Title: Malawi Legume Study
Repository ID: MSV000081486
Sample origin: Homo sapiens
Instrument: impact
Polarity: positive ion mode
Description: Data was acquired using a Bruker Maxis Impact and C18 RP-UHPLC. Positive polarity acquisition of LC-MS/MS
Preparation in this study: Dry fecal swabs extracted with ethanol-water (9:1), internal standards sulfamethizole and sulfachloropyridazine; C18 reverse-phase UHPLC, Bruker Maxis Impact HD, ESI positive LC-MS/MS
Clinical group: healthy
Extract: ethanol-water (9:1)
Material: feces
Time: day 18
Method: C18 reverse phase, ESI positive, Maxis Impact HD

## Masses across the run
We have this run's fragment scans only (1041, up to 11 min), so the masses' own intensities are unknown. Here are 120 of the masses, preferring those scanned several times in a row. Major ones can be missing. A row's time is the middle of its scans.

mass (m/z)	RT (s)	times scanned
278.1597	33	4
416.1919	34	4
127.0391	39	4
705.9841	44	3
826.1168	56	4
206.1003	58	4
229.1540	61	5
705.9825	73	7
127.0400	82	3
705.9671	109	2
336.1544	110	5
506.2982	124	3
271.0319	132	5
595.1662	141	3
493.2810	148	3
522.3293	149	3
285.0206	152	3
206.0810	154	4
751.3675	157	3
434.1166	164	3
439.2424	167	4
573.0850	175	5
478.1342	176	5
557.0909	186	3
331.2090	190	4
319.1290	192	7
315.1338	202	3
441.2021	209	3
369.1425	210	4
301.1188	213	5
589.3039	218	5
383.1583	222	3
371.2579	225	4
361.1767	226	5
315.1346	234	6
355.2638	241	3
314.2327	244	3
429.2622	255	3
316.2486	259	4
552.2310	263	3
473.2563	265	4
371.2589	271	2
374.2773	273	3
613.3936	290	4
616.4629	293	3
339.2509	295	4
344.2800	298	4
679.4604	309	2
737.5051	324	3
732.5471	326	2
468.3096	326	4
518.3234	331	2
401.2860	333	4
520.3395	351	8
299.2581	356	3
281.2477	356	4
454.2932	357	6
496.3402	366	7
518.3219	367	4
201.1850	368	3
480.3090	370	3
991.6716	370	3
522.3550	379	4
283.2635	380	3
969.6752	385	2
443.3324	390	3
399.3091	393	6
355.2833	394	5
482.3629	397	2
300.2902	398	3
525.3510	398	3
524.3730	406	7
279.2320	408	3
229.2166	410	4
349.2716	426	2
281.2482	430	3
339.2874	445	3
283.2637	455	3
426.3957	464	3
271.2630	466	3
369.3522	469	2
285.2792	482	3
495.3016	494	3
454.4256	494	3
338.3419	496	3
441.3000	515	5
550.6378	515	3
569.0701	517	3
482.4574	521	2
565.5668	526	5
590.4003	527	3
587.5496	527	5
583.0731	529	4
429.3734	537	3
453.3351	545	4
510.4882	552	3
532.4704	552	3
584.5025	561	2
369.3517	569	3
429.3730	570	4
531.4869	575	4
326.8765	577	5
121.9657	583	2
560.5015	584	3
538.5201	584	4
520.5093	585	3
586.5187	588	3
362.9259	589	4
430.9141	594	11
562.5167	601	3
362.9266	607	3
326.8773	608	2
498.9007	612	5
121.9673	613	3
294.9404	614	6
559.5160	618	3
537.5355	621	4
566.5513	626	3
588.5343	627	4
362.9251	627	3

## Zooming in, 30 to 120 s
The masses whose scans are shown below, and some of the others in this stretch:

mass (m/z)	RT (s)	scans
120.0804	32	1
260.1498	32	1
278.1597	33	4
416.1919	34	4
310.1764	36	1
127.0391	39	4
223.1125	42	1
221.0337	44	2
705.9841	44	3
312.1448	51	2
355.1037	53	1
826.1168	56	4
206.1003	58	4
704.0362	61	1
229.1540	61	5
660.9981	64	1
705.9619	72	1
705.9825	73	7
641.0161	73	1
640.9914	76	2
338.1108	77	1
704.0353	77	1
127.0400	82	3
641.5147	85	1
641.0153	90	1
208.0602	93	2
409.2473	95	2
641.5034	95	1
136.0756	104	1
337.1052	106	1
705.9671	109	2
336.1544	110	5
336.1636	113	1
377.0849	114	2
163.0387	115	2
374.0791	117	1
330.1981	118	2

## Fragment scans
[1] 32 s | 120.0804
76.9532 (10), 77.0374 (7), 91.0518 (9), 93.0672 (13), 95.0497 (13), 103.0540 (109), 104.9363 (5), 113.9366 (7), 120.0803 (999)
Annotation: Ion formula C8H10N+; adduct and structure open. This scan alone may not settle the call. Estimated probability 0.98.
Peak assignments: 103.0540 C8H7+; 120.0803 precursor

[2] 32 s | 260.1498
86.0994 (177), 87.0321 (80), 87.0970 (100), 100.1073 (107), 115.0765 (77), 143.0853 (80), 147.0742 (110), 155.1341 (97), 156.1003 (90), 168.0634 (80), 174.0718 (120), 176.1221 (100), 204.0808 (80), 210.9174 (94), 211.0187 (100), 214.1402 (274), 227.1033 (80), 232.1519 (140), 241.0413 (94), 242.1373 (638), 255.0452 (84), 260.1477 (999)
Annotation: Ion formula C12H22NO5+; adduct and structure open.

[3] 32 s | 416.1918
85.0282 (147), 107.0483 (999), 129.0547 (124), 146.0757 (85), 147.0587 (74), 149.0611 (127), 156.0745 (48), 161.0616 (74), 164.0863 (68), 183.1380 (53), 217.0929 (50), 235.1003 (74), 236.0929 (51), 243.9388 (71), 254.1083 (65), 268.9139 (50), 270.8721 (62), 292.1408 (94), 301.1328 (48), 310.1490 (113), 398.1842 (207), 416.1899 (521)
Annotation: Fragments with one fitting formula: 129.0547 C6H9O3+, 85.0282 C4H5O2+. No formula scored well. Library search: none.

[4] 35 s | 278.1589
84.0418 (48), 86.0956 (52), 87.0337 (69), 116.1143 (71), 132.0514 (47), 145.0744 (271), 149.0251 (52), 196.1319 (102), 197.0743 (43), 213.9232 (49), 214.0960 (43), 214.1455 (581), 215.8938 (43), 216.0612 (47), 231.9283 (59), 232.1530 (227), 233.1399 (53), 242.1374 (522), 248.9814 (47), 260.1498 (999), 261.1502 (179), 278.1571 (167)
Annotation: Best ion formula, uncertain: C12H24NO6+. Another ion of the same compound would help confirm this. Estimated probability 0.88.
Peak assignments: 86.0956 C5H12N+; 196.1319 C11H18NO2+; 232.1530 C11H22NO4+; 242.1374 C12H20NO4+; 260.1498 C12H22NO5+; 278.1571 precursor

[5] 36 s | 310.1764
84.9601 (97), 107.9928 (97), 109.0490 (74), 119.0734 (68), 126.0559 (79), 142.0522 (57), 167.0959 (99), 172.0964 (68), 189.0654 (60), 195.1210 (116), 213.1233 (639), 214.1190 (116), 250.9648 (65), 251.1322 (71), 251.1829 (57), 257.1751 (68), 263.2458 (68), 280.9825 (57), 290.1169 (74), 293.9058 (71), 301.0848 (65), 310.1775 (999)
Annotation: Fragments with one fitting formula: 109.0490 C3H9O4+. No formula scored well. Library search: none.

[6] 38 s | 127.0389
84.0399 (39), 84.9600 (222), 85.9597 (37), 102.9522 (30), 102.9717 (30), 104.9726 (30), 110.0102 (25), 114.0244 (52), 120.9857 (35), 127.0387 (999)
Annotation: Best ion formula, uncertain: C6H7O3+. This scan alone may not settle the call.

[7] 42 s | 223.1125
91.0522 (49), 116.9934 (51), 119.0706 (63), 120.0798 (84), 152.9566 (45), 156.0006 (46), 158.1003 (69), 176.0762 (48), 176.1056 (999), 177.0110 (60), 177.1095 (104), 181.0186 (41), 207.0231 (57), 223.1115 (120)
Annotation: Fragments with one fitting formula: 119.0706 C5H11O3+. No formula scored well. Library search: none.

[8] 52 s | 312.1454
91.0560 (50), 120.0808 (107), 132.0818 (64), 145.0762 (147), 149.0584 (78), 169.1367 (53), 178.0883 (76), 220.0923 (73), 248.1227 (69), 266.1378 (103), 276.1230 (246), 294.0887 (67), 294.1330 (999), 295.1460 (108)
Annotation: Best ion formula, uncertain: C16H18N5O2+. Estimated probability 0.54.
Peak assignments: 120.0808 C8H10N+; 145.0762 C9H9N2+; 149.0584 C9H9O2+; 276.1230 C16H14N5+; 294.1330 C16H16N5O+

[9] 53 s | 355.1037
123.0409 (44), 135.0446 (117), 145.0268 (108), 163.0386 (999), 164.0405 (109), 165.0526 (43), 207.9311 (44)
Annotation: Best ion formula, uncertain: C16H19O9+. This scan alone may not settle the call. Estimated probability 0.85.
Possible structures for C16H18O9 [M+H]+ (probability): Chlorogenic Acid, O=C(C=Cc1ccc(O)c(O)c1)OC1CC(O)(C(=O)O)CC(O)C1O, p=6%; O=COC1(O)CC(O)C(O)C(OC(=O)C=Cc2ccc(O)c(O)c2)C1, p=4%; Cryptochlorogenic acid, O=C(C=Cc1ccc(O)c(O)c1)OC1C(O)CC(O)(C(=O)O)CC1O, p=3%; none of these, p=87%
Peak assignments: 135.0446 C8H7O2+; 163.0386 C9H7O3+

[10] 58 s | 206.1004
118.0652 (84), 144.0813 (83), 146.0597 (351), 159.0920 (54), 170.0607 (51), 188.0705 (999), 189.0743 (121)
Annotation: Fragments with one fitting formula: 144.0813 C10H10N+, 118.0652 C8H8N+. No formula scored well. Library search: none.

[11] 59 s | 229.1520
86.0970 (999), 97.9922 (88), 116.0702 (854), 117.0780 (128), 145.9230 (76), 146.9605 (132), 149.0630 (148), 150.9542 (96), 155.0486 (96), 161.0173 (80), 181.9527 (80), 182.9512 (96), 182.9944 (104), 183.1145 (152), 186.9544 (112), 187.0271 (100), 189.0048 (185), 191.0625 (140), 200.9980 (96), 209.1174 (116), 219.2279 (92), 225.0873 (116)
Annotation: Fragments with one fitting formula: 86.0970 C5H12N+. Commonly read as 86.0970 (leucine or isoleucine immonium), though other structures fit. No formula scored well. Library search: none.

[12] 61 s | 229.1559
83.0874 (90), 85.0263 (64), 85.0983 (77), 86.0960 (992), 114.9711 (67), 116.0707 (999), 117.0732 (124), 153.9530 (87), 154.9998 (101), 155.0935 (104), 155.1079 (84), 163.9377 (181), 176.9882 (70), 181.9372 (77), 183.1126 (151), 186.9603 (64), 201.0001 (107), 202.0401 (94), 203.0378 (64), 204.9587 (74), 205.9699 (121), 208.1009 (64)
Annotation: Precursor loses C2H6O to 183.1126. Fragments with one fitting formula: 116.0707 C5H10NO2+, 86.0960 C5H12N+. Commonly read as 86.0960 (leucine or isoleucine immonium), though other structures fit. No formula scored well. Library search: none.

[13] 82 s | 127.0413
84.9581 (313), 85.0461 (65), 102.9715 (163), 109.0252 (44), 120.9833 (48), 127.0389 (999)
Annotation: Reads as inorganic or metal-containing ion. Estimated probability 0.80.

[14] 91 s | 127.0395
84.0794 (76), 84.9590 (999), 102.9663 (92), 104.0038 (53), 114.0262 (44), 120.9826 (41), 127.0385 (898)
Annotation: Best ion formula, uncertain: C6H7O3+. This scan alone may not settle the call.

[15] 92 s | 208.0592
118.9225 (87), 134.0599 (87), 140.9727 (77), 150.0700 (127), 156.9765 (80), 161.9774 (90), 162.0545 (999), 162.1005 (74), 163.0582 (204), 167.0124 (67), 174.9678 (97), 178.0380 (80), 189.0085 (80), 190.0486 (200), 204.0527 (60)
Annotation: Likely formula C10H9NO4 ([M+H]+, ion C10H10NO4+). This scan alone may not settle the call. Estimated probability 0.90.
Possible structures for C10H9NO4 [M+H]+ (probability): 2-(6-hydroxy-2-oxo-1,3-dihydroindol-3-yl)acetic acid, O=C(O)CC1C(=O)Nc2cc(O)ccc21, p=14%; 2-(5-hydroxy-2-oxo-1,3-dihydroindol-3-yl)acetic acid, O=C(O)CC1C(=O)Nc2ccc(O)cc21 (in silico), p=5%; none of these, p=81%
Peak assignments: 134.0599 C8H8NO+; 162.0545 C9H8NO2+; 190.0486 C10H8NO3+

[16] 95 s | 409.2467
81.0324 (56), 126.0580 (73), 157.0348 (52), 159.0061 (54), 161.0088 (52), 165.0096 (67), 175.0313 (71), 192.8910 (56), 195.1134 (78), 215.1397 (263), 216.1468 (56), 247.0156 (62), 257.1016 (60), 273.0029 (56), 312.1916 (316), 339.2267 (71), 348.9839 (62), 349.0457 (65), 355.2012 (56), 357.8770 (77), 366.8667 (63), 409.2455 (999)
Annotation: Best ion formula, uncertain: C20H33N4O5+. This scan alone may not settle the call.

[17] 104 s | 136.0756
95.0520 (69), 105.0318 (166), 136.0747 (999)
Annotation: Best ion formula, uncertain: C8H10NO+.

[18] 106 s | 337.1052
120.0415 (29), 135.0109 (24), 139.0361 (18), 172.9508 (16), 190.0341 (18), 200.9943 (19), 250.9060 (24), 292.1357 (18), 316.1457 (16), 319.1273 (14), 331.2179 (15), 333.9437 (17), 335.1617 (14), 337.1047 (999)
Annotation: Best ion formula, uncertain: C18H18NaO5+. Another ion of the same compound would help confirm this.

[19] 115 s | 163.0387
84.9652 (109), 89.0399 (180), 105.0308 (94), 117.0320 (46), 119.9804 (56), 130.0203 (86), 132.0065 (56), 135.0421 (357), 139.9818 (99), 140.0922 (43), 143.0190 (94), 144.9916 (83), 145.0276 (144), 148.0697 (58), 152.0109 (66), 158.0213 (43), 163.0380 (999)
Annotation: Ion formula C9H7O3+; adduct and structure open.

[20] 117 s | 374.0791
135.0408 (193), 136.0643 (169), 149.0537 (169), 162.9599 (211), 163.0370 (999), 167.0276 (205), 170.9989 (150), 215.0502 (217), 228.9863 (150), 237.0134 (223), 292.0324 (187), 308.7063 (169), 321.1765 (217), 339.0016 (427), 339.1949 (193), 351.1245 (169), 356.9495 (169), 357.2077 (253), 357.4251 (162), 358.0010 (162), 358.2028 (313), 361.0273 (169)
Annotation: Precursor loses C8H13NO5 to 170.9989. No formula scored well. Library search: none.

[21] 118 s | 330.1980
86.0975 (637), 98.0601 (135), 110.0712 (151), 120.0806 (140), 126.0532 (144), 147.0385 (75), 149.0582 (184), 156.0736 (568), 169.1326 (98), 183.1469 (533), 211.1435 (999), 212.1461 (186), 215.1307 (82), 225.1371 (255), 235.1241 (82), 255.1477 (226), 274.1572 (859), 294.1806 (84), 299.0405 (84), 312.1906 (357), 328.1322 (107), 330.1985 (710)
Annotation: Fragments with one fitting formula: 120.0806 C8H10N+, 98.0601 C5H8NO+. No formula scored well. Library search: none.

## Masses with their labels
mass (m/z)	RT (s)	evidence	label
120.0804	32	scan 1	probably C8H10N+
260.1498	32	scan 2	probably C12H22NO5+
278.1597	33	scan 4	tentatively C12H24NO6+
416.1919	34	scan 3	unknown
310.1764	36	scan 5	unknown
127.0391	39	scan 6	tentatively C6H7O3+
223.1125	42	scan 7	unknown
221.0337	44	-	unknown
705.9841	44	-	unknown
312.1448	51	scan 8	tentatively C16H18N5O2+
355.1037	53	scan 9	tentatively C16H19O9+
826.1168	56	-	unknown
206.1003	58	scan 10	unknown
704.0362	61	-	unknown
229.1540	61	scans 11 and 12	unknown
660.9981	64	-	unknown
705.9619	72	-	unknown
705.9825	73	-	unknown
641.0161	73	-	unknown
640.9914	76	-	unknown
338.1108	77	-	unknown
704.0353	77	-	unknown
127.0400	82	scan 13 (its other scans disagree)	probably an inorganic or metal-containing ion
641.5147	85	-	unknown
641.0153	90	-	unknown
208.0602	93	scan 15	probably C10H9NO4 [M+H]+
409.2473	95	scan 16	tentatively C20H33N4O5+
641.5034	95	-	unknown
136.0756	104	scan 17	tentatively C8H10NO+
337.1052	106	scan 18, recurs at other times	tentatively C18H18NaO5+ (perhaps background, or a peak's tail)
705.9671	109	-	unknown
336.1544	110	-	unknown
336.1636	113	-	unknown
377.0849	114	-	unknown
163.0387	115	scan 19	probably C9H7O3+
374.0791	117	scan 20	unknown
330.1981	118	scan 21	unknown